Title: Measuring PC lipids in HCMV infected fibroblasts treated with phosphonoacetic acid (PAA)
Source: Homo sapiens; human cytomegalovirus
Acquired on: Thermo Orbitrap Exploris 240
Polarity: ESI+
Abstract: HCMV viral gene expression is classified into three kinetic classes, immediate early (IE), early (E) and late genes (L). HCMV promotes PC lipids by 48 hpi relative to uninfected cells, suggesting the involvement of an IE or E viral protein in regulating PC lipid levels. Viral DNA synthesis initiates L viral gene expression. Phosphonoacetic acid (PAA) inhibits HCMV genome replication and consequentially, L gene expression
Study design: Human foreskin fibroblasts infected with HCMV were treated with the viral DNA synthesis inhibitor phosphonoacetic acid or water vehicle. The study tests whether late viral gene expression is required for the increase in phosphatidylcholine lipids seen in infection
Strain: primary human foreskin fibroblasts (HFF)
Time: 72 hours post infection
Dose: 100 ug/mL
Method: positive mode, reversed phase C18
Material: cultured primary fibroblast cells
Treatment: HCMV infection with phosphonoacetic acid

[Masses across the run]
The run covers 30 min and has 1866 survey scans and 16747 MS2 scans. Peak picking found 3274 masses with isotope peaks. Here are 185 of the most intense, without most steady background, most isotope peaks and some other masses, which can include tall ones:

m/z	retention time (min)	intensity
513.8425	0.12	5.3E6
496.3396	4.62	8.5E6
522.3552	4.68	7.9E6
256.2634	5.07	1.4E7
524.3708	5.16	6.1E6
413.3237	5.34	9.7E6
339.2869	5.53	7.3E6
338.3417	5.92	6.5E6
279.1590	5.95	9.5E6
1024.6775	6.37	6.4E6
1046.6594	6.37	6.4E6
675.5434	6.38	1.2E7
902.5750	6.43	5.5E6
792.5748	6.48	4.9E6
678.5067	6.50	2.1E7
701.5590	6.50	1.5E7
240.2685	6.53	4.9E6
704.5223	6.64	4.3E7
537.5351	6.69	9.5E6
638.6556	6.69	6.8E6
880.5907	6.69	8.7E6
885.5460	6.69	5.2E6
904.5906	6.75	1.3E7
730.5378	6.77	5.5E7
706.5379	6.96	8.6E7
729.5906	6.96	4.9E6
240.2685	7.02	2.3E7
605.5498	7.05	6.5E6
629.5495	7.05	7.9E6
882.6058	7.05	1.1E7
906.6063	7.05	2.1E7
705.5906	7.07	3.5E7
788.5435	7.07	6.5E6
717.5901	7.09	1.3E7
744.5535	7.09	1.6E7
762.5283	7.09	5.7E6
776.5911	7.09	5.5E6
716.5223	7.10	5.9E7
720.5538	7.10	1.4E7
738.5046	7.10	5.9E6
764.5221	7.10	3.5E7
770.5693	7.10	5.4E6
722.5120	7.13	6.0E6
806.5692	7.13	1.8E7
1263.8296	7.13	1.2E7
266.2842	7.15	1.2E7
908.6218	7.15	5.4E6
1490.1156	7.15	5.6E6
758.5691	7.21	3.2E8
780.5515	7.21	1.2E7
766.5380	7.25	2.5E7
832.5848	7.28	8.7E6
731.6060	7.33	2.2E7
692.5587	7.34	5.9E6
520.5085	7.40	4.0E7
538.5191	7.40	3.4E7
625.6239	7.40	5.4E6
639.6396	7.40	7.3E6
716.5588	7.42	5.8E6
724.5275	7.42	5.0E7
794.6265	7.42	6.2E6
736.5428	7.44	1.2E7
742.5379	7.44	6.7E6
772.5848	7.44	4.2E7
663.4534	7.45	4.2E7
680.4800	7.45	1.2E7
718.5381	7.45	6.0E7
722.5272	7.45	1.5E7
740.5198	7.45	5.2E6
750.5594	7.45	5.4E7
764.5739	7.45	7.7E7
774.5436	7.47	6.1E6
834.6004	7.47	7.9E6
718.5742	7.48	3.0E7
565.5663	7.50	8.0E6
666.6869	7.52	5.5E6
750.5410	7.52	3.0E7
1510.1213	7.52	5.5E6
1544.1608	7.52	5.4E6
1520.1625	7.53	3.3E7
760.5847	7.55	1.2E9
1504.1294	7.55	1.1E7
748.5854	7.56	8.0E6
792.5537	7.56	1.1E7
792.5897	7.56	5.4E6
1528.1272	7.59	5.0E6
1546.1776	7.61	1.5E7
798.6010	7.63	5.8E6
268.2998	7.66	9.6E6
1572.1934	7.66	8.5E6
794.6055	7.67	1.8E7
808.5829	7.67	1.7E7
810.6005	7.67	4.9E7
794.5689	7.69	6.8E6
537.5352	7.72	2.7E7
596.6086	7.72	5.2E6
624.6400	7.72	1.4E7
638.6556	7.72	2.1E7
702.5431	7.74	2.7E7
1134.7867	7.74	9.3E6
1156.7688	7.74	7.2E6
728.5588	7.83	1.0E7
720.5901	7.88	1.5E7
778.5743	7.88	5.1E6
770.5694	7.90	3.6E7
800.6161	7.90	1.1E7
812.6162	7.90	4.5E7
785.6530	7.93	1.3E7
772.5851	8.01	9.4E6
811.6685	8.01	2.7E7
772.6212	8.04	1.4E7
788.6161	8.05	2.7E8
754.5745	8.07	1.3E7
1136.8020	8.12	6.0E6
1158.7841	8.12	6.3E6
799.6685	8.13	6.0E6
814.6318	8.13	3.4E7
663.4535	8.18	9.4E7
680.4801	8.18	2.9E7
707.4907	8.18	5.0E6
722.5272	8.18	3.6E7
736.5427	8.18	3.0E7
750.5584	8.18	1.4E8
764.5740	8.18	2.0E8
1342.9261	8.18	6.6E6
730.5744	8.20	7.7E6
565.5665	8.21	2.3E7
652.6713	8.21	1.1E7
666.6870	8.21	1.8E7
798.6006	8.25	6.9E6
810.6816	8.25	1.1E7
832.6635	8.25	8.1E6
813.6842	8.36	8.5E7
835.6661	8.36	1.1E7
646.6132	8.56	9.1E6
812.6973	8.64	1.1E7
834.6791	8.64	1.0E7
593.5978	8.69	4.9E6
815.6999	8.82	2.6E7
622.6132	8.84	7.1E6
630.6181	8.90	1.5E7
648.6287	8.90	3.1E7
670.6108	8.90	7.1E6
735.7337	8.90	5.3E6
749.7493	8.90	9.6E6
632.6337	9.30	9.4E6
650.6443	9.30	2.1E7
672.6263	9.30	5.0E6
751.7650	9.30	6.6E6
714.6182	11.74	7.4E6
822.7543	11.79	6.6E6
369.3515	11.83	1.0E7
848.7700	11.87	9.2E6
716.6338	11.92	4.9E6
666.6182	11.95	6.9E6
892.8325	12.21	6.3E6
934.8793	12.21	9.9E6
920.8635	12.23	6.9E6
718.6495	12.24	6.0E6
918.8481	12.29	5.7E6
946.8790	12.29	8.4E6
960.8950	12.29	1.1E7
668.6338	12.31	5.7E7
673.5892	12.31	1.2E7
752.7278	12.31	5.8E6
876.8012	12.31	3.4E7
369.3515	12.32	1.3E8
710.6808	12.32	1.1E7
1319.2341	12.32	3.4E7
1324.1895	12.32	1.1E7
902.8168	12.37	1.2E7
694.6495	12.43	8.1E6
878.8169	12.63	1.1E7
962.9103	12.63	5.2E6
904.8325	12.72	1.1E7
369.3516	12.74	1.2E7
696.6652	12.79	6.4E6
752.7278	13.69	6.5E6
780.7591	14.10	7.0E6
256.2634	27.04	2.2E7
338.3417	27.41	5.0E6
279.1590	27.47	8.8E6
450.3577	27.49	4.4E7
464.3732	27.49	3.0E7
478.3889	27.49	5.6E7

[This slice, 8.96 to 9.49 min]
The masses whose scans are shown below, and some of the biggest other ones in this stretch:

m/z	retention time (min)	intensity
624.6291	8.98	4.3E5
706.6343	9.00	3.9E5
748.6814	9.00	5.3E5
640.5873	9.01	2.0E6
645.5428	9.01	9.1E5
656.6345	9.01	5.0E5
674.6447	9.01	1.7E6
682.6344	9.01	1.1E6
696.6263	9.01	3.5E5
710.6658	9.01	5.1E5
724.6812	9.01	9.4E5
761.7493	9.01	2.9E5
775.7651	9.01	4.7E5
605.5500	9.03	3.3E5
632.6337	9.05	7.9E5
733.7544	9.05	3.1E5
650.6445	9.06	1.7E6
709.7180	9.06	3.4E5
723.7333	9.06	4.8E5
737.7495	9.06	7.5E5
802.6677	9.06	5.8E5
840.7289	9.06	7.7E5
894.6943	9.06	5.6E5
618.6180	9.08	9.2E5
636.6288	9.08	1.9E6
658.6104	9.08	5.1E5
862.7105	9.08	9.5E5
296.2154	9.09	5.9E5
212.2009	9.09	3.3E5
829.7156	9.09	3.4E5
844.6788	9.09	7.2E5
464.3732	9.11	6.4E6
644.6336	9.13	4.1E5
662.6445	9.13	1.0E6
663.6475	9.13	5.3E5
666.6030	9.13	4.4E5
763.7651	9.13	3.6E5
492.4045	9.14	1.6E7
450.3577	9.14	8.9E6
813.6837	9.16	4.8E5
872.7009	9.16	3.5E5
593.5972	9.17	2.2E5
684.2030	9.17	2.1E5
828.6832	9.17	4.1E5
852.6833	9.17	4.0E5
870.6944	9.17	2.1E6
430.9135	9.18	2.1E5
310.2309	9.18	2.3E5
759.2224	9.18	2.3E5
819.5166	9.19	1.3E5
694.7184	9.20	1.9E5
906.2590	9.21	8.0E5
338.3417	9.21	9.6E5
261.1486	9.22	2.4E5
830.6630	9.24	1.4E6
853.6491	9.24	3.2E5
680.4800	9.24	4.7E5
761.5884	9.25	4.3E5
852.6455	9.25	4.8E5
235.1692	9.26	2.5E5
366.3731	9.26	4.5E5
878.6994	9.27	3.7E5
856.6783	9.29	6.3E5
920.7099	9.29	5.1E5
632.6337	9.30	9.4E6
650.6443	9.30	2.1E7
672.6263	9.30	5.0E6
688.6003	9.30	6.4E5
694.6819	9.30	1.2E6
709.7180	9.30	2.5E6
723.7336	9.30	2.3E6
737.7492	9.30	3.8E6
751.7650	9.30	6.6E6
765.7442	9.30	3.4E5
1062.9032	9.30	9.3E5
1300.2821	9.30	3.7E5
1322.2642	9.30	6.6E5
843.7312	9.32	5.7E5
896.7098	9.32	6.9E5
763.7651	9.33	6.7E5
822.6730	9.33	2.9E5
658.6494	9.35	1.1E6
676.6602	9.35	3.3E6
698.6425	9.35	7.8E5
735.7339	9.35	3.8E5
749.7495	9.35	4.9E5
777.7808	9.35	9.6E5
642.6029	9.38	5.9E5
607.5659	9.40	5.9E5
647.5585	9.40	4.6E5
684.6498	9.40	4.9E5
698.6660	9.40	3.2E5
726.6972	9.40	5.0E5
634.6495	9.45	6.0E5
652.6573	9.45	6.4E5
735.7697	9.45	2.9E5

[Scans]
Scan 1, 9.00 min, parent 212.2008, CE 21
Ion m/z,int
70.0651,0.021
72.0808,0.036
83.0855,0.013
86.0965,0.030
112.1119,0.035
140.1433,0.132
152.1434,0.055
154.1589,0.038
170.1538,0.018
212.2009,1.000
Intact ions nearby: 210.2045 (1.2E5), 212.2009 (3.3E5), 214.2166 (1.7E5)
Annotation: Composition C13H26NO+; not identified further.
Peaks:
212.2009 = C13H26NO+ (precursor)
170.1538 = C10H20NO+ loss of C3H6
154.1589 = C10H20N+ loss of C3H6O
152.1434 = C10H18N+ loss of C3H8O
140.1433 = C9H18N+ loss of C4H8O
112.1119 = C7H14N+ loss of C6H12O
86.0965 = C5H12N+ loss of C8H14O
83.0855 = C6H11+ loss of C7H15NO
72.0808 = C4H10N+ loss of C9H16O
70.0651 = C4H8N+ loss of C9H18O

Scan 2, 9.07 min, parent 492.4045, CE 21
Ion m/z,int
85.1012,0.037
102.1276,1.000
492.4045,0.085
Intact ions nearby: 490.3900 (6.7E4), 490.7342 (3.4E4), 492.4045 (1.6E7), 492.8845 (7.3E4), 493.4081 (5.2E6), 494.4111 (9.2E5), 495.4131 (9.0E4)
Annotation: Best ion formula, uncertain: C30H54NO4+.

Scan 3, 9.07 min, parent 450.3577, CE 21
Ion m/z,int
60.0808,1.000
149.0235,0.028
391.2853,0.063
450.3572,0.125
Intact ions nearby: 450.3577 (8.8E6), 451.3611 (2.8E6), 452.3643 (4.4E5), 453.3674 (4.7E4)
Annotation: Composition C27H48NO4+; not identified further.
Peaks:
450.3572 = C27H48NO4+ (precursor)
391.2853 = C24H39O4+ loss of C3H9N
60.0808 = C3H10N+

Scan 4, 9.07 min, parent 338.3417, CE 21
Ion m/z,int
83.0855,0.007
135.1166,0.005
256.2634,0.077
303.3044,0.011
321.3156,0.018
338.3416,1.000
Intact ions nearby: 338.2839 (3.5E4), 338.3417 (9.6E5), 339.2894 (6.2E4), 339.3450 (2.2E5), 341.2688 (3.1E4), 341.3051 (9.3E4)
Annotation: Ion C22H44NO+, likely [M+H]+ of C22H43NO; structure open.
Peaks:
338.3416 = C22H44NO+ (precursor)
321.3156 = C22H41O+ loss of NH3
303.3044 = C22H39+ loss of H2O + NH3
256.2634 = C16H34NO+ loss of C6H10
135.1166 = C10H15+
83.0855 = C6H11+
Structure candidates for C22H43NO [M+H]+, most likely first:
N-cyclohexylhexadecanamide, CCCCCCCCCCCCCCCC(=O)NC1CCCCC1 (0.11)
something else (0.89)

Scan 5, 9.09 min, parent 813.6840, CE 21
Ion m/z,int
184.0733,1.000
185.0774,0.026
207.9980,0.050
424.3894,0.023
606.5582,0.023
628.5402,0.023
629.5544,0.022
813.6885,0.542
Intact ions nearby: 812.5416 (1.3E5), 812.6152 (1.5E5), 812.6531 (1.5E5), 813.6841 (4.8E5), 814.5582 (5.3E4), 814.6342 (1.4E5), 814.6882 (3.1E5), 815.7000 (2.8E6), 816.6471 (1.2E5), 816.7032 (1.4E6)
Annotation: Lipid: SM 42:2;O2 (C47H93N2O6P, [M+H]+). Only the total of carbons and double bonds is known.
Peaks:
813.6885 = C47H94N2O6P+ (precursor)
184.0733 = C5H15NO4P+

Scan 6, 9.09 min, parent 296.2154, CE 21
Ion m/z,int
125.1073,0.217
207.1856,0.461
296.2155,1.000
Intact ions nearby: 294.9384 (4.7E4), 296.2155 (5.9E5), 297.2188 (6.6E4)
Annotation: Best ion formula, uncertain: C16H30N3S+.
Peaks:
296.2155 = C16H30N3S+ (precursor)
207.1856 = C13H23N2+ loss of C3H7NS
125.1073 = C7H13N2+ loss of C9H17NS

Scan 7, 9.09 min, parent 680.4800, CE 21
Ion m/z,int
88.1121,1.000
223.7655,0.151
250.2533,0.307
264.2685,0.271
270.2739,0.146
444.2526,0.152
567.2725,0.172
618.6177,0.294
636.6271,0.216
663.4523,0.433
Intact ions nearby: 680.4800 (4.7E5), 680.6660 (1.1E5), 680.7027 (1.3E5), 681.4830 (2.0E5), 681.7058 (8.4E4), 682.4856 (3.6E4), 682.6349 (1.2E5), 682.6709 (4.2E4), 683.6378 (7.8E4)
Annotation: Composition C42H67NO4P+; not identified further. Another ion of the same compound would help confirm this.
Peaks:
663.4523 = C42H64O4P+ loss of NH3
264.2685 = C18H34N+
250.2533 = C17H32N+

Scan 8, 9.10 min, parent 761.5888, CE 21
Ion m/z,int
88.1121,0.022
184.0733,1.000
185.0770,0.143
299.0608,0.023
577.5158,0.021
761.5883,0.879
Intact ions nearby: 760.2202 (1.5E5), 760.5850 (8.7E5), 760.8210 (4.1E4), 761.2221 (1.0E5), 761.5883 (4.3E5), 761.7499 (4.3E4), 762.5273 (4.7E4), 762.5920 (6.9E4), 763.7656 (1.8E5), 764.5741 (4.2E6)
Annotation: Likely the lipid PC 34:1 (C42H82NO8P, [M+H]+). What was isolated is the M+1 isotope of that ion.

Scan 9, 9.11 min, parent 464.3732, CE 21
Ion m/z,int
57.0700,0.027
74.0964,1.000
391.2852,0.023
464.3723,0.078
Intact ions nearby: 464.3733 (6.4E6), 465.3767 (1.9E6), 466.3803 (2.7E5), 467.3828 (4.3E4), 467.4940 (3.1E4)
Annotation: Best ion formula, uncertain: C28H50NO4+.
Peaks:
464.3723 = C28H50NO4+ (precursor)
74.0964 = C4H12N+

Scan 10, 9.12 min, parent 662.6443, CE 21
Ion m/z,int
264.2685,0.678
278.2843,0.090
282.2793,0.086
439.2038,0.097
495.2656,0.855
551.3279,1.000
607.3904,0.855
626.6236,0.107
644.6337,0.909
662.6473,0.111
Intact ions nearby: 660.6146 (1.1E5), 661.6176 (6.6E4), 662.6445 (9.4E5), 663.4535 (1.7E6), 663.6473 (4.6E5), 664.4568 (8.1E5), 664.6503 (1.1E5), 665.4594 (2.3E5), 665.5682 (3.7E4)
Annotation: Cer 18:1;O2/25:1, C43H83NO3, [M+H]+; ceramide by its class-specific fragments. Double-bond positions are not determined.
Peaks:
662.6473 = C43H84NO3+ (precursor)
644.6337 = C43H82NO2+ loss of H2O
626.6236 = C43H80NO+ loss of 2 H2O
282.2793 = C18H36NO+
278.2843 = C19H36N+
264.2685 = C18H34N+

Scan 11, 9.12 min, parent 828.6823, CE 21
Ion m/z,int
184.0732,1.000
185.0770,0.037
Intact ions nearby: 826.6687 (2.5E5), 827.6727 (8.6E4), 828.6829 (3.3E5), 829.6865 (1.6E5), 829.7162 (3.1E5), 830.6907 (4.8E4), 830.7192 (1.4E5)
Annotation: [M+H]+ of PC O-40:2, C48H94NO7P (rule-based lipid annotation).
Peaks:
184.0732 = C5H15NO4P+

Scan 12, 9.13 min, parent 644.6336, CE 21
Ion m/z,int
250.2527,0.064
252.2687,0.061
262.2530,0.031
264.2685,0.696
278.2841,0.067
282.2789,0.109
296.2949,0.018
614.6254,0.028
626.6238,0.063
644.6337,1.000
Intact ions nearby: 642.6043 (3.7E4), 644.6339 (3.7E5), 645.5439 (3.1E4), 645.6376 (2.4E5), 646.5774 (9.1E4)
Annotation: Appears at about the same time as scan 10, and together they fit one molecule, C43H83NO3, as [M+H]+ there and [M+H-H2O]+ here. The ion is then C43H82NO2+.
Peaks:
644.6337 = C43H82NO2+ (precursor)
626.6238 = C43H80NO+ loss of H2O
282.2789 = C18H36NO+
278.2841 = C19H36N+
264.2685 = C18H34N+
262.2530 = C18H32N+
252.2687 = C17H34N+
250.2527 = C17H32N+

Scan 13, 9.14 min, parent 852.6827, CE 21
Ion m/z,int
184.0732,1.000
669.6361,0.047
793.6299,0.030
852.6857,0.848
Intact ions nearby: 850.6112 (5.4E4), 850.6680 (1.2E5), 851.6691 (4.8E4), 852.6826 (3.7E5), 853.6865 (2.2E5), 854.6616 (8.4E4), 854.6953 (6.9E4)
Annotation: Lipid: PC O-42:4 (C50H94NO7P, [M+H]+). Only the total of carbons and double bonds is known.
Peaks:
852.6857 = C50H95NO7P+ (precursor)
184.0732 = C5H15NO4P+

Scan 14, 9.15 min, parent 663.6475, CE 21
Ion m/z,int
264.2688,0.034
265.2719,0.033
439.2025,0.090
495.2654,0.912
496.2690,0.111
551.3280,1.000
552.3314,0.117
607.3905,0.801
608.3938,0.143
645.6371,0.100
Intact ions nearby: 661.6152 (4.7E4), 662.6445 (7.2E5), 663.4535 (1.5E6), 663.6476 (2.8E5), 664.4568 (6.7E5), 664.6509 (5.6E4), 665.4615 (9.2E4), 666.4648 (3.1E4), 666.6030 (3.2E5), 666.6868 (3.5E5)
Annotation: Composition C43H84NO3+; not identified further. What was isolated is the M+1 isotope of that ion. The spectrum may be mixed.

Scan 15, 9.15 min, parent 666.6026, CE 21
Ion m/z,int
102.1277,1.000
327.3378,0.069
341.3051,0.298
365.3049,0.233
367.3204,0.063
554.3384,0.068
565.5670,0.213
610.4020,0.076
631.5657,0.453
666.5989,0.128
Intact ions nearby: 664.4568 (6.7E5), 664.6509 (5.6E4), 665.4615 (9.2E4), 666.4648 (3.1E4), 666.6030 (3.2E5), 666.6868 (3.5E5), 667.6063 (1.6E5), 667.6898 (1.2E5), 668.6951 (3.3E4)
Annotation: Composition C41H80NO5+; not identified further. Class: Glycerolipids.
Peaks:
666.5989 = C41H80NO5+ (precursor)
631.5657 = C41H75O4+ loss of H2O + NH3
367.3204 = C23H43O3+
365.3049 = C23H41O3+
341.3051 = C21H41O3+

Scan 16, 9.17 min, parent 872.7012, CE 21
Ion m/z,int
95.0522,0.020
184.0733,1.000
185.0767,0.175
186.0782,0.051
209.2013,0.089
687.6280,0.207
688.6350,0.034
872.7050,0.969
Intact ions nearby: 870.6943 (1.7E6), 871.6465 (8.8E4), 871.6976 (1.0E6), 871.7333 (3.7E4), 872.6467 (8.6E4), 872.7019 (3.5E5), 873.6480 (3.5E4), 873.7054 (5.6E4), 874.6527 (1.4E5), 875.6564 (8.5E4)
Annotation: Tentatively the lipid PC 42:2 (C50H96NO8P, [M+H]+). What was isolated is the M+2 isotope of that ion.

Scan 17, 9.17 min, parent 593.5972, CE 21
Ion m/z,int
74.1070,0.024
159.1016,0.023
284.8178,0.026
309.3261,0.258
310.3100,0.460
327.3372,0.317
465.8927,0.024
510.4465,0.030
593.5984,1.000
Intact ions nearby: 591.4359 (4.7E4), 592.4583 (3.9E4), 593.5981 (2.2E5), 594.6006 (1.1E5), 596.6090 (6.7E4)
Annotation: [M+H]+ of C38H76N2O2; a weak lead is CCCCCCCCCCCCCCCCCC(=O)NCCNC(=O)CCCCCCCCCCCCCCCCC or something close to it. Class: Fatty Acyls.
Peaks:
593.5984 = C38H77N2O2+ (precursor)
327.3372 = C20H43N2O+
310.3100 = C20H40NO+
309.3261 = C20H41N2+

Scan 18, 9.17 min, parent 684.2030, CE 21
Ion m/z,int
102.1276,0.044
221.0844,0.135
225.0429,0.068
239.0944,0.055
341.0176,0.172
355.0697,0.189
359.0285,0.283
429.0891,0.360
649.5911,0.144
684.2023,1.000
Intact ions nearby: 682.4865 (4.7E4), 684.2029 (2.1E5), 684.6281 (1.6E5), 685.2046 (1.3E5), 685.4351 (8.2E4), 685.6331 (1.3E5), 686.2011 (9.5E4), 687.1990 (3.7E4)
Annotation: Reads as siloxane background ion.

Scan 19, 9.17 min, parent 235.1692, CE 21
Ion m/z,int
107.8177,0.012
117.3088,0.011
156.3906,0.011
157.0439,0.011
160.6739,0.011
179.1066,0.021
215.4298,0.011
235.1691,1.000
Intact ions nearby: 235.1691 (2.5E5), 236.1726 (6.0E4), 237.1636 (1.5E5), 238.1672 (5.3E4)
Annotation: Composition C15H23O2+; not identified further. A better scan would help confirm this.

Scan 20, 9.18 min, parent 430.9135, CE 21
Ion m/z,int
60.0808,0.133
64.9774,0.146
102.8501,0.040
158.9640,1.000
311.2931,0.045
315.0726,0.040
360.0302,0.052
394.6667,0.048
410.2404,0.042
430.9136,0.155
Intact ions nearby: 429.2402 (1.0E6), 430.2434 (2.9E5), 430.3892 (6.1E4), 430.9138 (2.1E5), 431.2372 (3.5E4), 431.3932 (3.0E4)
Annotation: Reads as salt cluster ion. The spectrum may be mixed.

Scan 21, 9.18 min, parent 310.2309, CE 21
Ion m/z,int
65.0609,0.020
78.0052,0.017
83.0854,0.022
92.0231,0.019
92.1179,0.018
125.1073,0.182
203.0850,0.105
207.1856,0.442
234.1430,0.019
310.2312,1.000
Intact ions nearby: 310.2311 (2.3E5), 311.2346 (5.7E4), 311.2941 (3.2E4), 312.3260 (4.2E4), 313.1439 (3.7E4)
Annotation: Tentatively N,N'-dicyclohexylthiomorpholine-4-carboximidamide, C1CCC(N=C(NC2CCCCC2)N2CCSCC2)CC1 (C17H31N3S, [M+H]+). A better scan would help confirm this.
Peaks:
310.2312 = C17H32N3S+ (precursor)
207.1856 = C13H23N2+ loss of C4H9NS
125.1073 = C7H13N2+ loss of C10H19NS
83.0854 = C6H11+
Structure candidates for C17H31N3S [M+H]+, most likely first:
N,N'-dicyclohexylthiomorpholine-4-carboximidamide, C1CCC(N=C(NC2CCCCC2)N2CCSCC2)CC1 (0.52)
something else (0.48)

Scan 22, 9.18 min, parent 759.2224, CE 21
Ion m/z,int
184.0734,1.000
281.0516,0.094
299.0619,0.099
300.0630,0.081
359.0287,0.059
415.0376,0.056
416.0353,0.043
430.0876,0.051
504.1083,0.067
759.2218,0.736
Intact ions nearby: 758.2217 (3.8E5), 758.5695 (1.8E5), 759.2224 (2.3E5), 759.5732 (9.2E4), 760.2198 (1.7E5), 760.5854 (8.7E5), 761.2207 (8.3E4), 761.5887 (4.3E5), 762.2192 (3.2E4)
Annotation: Not annotated. The spectrum may be mixed.

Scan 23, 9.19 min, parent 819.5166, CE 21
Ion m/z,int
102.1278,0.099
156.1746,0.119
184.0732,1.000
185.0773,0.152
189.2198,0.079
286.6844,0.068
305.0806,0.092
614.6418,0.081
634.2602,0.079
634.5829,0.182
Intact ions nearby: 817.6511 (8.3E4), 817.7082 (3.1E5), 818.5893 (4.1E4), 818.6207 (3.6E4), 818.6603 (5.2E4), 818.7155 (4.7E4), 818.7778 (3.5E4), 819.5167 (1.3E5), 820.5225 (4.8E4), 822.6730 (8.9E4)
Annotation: Unassigned.

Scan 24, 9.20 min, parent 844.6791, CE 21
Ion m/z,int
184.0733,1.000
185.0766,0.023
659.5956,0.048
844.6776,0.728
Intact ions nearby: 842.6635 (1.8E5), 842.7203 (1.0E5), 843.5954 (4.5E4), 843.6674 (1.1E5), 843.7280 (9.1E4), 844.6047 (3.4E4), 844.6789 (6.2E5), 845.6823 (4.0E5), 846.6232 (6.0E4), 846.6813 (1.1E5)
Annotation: Fragments are those of a phosphatidylcholine. Mass fits PC 40:1, C48H94NO8P, as [M+H]+.
Peaks:
844.6776 = C48H95NO8P+ (precursor)
659.5956 = C43H79O4+
184.0733 = C5H15NO4P+

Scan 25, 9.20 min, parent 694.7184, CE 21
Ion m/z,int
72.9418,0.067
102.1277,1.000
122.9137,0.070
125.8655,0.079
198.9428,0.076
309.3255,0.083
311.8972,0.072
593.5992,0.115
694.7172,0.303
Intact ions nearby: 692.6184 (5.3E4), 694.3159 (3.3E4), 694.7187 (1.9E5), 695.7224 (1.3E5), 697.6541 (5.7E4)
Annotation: Formula candidates: C44H92N3O2+, score 0.43.

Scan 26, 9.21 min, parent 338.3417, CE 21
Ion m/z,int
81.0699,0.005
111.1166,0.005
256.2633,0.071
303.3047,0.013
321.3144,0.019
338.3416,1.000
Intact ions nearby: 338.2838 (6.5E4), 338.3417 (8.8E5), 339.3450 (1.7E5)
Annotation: Composition C22H44NO+; not identified further.
Peaks:
338.3416 = C22H44NO+ (precursor)
321.3144 = C22H41O+ loss of NH3
303.3047 = C22H39+ loss of H2O + NH3
256.2633 = C16H34NO+ loss of C6H10
111.1166 = C8H15+
81.0699 = C6H9+
Structure candidates for C22H43NO [M+H]+, most likely first:
N-cyclohexylhexadecanamide, CCCCCCCCCCCCCCCC(=O)NC1CCCCC1 (0.14)
something else (0.86)

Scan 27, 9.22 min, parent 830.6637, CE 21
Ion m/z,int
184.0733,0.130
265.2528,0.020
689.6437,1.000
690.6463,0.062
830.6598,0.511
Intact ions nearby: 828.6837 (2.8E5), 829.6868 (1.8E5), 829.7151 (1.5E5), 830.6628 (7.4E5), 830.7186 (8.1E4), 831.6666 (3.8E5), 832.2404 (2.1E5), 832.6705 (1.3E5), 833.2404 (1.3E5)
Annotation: Composition C47H93NO8P+; not identified further. Class: Glycerophospholipids.
Peaks:
830.6598 = C47H93NO8P+ (precursor)
689.6437 = C45H85O4+ loss of C2H8NO4P
184.0733 = C5H15NO4P+

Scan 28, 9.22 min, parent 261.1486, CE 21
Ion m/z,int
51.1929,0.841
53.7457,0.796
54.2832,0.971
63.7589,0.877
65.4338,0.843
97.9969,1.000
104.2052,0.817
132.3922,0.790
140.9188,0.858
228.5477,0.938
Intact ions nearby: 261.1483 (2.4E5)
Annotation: Composition C16H21O3+; not identified further. Another ion of the same compound would help confirm this. Some main peaks are unassigned, so the spectrum may be mixed.

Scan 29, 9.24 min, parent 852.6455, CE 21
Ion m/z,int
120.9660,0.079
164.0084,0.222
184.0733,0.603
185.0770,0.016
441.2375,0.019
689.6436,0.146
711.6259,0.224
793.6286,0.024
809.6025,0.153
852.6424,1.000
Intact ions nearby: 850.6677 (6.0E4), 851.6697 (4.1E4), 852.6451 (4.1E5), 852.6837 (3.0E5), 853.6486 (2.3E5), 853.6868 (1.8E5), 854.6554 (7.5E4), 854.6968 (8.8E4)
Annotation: Composition C47H92NNaO8P+; not identified further. Class: Glycerophospholipids.
Peaks:
852.6424 = C47H92NNaO8P+ (precursor)
809.6025 = C45H87NaO8P+ loss of C2H5N
711.6259 = C45H84NaO4+ loss of C2H8NO4P
164.0084 = C2H8NNaO4P+

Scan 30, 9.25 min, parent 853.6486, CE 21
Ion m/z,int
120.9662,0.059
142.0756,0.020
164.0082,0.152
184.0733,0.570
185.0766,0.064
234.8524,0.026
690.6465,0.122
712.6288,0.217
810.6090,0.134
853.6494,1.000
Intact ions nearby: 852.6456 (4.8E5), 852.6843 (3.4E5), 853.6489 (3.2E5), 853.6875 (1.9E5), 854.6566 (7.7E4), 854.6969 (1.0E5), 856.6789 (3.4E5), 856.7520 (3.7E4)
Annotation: Best ion formula, uncertain: C47H92NNaO8P+. Class: Glycerophospholipids. What was isolated is the M+1 isotope of that ion.

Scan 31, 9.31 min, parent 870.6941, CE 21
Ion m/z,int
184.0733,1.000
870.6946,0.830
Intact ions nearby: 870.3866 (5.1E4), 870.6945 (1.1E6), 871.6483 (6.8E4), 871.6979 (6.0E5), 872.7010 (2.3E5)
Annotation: Ion C50H97NO8P+, likely [M+H]+ of C50H96NO8P; structure open. Class: Glycerophospholipids.
Peaks:
870.6946 = C50H97NO8P+ (precursor)
184.0733 = C5H15NO4P+

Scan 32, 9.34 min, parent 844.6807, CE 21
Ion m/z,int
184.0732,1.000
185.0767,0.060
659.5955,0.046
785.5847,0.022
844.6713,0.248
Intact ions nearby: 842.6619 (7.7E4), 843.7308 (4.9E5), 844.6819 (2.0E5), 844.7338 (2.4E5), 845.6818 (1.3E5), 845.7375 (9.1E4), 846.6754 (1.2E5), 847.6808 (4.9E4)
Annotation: Ion C48H95NO8P+, likely [M+H]+ of C48H94NO8P; structure open. Class: Glycerophospholipids. The spectrum may be mixed.
Peaks:
844.6713 = C48H95NO8P+ (precursor)
659.5955 = C43H79O4+
184.0732 = C5H15NO4P+

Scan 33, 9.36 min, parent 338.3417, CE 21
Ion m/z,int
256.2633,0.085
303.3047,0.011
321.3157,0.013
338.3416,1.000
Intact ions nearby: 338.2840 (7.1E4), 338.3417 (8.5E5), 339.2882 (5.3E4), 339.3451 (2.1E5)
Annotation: Ion C22H44NO+, likely [M+H]+ of C22H43NO; structure open.
Peaks:
338.3416 = C22H44NO+ (precursor)
321.3157 = C22H41O+ loss of NH3
303.3047 = C22H39+ loss of H2O + NH3
256.2633 = C16H34NO+ loss of C6H10
Structure candidates for C22H43NO [M+H]+, most likely first:
N-cyclohexylhexadecanamide, CCCCCCCCCCCCCCCC(=O)NC1CCCCC1 (0.11)
something else (0.89)

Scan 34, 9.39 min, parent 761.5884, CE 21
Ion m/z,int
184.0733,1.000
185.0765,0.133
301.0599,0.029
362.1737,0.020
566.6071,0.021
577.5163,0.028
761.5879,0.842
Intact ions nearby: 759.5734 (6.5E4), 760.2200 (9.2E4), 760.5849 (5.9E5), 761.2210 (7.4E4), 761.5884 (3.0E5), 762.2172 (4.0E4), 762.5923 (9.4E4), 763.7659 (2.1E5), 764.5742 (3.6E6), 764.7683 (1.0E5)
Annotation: Lipid PC 34:1 (C42H82NO8P, [M+H]+); chains and positions are not fixed. What was isolated is the M+1 isotope of that ion.

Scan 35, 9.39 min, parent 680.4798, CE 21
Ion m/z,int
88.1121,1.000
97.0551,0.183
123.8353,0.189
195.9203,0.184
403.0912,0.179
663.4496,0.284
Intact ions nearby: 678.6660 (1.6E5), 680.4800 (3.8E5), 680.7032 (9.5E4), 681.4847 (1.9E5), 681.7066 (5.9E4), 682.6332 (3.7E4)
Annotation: Best ion formula, uncertain: C42H67NO4P+. A better scan would help confirm this.

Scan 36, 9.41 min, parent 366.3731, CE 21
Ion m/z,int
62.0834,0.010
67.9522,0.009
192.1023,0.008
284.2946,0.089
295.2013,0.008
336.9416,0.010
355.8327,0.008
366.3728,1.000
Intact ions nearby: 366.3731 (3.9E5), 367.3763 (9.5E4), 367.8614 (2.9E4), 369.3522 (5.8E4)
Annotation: Best ion formula, uncertain: C24H48NO+.
Peaks:
366.3728 = C24H48NO+ (precursor)
284.2946 = C18H38NO+ loss of C6H10
Structure candidates for C24H47NO [M+H]+, most likely first:
N-cyclohexyloctadecanamide, CCCCCCCCCCCCCCCCCC(=O)NC1CCCCC1 (0.13)
something else (0.87)

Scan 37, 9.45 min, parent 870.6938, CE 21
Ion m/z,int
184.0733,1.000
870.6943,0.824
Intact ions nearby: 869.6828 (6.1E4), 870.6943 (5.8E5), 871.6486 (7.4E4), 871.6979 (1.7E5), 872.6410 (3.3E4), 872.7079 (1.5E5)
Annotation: Ion C50H97NO8P+, likely [M+H]+ of C50H96NO8P; structure open. Class: Glycerophospholipids.
Peaks:
870.6943 = C50H97NO8P+ (precursor)
184.0733 = C5H15NO4P+

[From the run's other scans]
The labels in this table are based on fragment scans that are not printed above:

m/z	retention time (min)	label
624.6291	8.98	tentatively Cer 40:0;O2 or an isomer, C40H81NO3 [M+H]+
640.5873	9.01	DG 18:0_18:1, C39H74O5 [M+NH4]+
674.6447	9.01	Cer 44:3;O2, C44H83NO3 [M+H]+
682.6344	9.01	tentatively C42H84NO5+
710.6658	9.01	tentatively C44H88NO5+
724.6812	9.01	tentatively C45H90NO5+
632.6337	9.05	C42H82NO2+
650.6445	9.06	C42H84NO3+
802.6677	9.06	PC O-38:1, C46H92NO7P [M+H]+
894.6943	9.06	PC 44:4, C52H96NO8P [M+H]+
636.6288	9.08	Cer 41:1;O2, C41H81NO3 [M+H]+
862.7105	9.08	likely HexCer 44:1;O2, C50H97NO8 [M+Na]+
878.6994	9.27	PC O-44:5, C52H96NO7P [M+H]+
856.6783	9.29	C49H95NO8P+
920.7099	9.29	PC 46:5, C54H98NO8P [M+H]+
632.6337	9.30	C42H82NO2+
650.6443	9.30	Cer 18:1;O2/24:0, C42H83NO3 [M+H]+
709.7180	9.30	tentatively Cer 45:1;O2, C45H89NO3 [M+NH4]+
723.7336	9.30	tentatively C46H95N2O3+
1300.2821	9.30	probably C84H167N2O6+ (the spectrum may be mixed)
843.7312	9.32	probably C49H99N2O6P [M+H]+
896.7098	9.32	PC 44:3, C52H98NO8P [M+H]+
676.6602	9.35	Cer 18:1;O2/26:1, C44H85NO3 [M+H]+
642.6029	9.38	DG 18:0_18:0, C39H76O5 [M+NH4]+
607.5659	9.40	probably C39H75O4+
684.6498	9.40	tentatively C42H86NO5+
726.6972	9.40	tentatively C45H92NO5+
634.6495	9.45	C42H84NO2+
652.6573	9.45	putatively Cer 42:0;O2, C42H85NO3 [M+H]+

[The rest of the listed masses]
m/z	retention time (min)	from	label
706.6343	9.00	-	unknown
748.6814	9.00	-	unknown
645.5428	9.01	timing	probably [M+Na]+ of the molecule that gives 640.5873 (DG 18:0_18:1)
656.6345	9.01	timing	probably [M+H-H2O]+ of the molecule that gives 674.6447 (Cer 44:3;O2)
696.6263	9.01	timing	probably [M+Na]+ of the molecule that gives 674.6447 (Cer 44:3;O2)
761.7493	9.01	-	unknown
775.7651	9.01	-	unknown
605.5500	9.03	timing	probably [M+H-H2O]+ of the molecule that gives 640.5873 (DG 18:0_18:1)
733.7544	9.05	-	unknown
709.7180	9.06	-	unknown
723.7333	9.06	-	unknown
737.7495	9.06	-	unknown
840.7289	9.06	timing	probably [M+H]+ of the molecule that gives 862.7105 (likely HexCer 44:1;O2)
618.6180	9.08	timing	probably [M+H-H2O]+ of the molecule that gives 636.6288 (Cer 41:1;O2)
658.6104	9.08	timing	probably [M+Na]+ of the molecule that gives 636.6288 (Cer 41:1;O2)
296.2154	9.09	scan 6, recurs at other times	tentatively C16H30N3S+ (perhaps background, or a peak's tail)
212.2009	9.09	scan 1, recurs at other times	C13H26NO+ (perhaps background, or a peak's tail)
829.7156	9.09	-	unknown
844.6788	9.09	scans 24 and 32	PC 40:1, C48H94NO8P [M+H]+
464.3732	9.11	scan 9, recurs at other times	tentatively C28H50NO4+ (perhaps background, or a peak's tail)
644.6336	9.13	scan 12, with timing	probably [M+H-H2O]+ of the molecule that gives 662.6445 (Cer 18:1;O2/25:1)
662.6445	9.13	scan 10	Cer 18:1;O2/25:1, C43H83NO3 [M+H]+
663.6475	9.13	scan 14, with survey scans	probably an isotope peak of 662.6445
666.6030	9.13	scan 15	C41H80NO5+
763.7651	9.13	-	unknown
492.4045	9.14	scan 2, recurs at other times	tentatively C30H54NO4+ (perhaps background, or a peak's tail)
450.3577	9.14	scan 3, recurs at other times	C27H48NO4+ (perhaps background, or a peak's tail)
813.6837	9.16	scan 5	SM 42:2;O2, C47H93N2O6P [M+H]+
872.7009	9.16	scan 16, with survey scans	probably an isotope peak of 870.6944
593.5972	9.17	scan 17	tentatively CCCCCCCCCCCCCCCCCC(=O)NCCNC(=O)CCCCCCCCCCCCCCCCC or an isomer, C38H76N2O2 [M+H]+, usually a lab contaminant
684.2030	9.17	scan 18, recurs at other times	probably a siloxane background ion (perhaps background, or a peak's tail)
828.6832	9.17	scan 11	PC O-40:2, C48H94NO7P [M+H]+
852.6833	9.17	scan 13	PC O-42:4, C50H94NO7P [M+H]+
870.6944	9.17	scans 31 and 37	probably C50H96NO8P [M+H]+
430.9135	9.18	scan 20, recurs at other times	probably a salt cluster ion (perhaps background, or a peak's tail)
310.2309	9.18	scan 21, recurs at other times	tentatively N,N'-dicyclohexylthiomorpholine-4-carboximidamide, C17H31N3S [M+H]+ (perhaps background, or a peak's tail)
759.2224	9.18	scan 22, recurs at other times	unknown (perhaps background, or a peak's tail)
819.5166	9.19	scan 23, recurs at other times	unknown (perhaps background, or a peak's tail)
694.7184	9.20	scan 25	unknown
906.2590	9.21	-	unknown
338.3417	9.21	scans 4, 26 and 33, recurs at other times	probably C22H43NO [M+H]+ (perhaps background, or a peak's tail)
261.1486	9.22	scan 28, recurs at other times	probably C16H21O3+ (the spectrum may be mixed) (perhaps background, or a peak's tail)
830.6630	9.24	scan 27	C47H93NO8P+
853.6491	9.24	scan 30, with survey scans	probably an isotope peak of 852.6455
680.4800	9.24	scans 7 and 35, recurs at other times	probably C42H67NO4P+ (perhaps background, or a peak's tail)
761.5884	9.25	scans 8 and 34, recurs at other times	perhaps an isotope peak of C42H83NO8P+ (perhaps background, or a peak's tail)
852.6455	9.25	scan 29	C47H92NNaO8P+
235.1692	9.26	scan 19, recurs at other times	probably C15H23O2+ (perhaps background, or a peak's tail)
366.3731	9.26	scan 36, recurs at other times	tentatively C24H48NO+ (perhaps background, or a peak's tail)
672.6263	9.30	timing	probably [M+Na]+ of the molecule that gives 650.6443 (Cer 18:1;O2/24:0)
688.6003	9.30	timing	probably [M+K]+ of the molecule that gives 650.6443 (Cer 18:1;O2/24:0)
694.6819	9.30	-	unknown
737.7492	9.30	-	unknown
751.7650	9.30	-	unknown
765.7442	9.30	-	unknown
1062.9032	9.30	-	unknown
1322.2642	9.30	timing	probably [2M+Na]+ of the molecule that gives 650.6443 (Cer 18:1;O2/24:0)
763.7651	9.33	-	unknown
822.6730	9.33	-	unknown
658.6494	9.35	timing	probably [M+H-H2O]+ of the molecule that gives 676.6602 (Cer 18:1;O2/26:1)
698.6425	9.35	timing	probably [M+Na]+ of the molecule that gives 676.6602 (Cer 18:1;O2/26:1)
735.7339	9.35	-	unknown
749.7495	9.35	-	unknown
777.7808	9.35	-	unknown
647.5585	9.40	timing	probably [M+Na]+ of the molecule that gives 642.6029 (DG 18:0_18:0)
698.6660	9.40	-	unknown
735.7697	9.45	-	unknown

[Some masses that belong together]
- At 9.01 min, 3 masses probably come from one molecule, DG 18:0_18:1 (C39H74O5): 640.5873 [M+NH4]+, 645.5428 [M+Na]+ and 605.5500 [M+H-H2O]+.
- At 9.01 min, 3 masses probably come from one molecule, Cer 44:3;O2 (C44H83NO3): 674.6447 [M+H]+, 696.6263 [M+Na]+ and 656.6345 [M+H-H2O]+.
- At 9.08 min, 3 masses probably come from one molecule, Cer 41:1;O2 (C41H81NO3): 636.6288 [M+H]+, 658.6104 [M+Na]+ and 618.6180 [M+H-H2O]+.
- At 9.08 min, 2 masses probably come from one molecule, likely HexCer 44:1;O2 (C50H97NO8): 862.7105 [M+Na]+ and 840.7289 [M+H]+.
- At 9.13 min, 2 masses probably come from one molecule, Cer 18:1;O2/25:1 (C43H83NO3): 662.6445 [M+H]+ and 644.6336 [M+H-H2O]+.
- At 9.30 min, 4 masses probably come from one molecule, Cer 18:1;O2/24:0 (C42H83NO3): 650.6443 [M+H]+, 672.6263 [M+Na]+, 688.6003 [M+K]+ and 1322.2642 [2M+Na]+.
- At 9.35 min, 3 masses probably come from one molecule, Cer 18:1;O2/26:1 (C44H85NO3): 676.6602 [M+H]+, 698.6425 [M+Na]+ and 658.6494 [M+H-H2O]+.
- At 9.38 min, 2 masses probably come from one molecule, DG 18:0_18:0 (C39H76O5): 642.6029 [M+NH4]+ and 647.5585 [M+Na]+.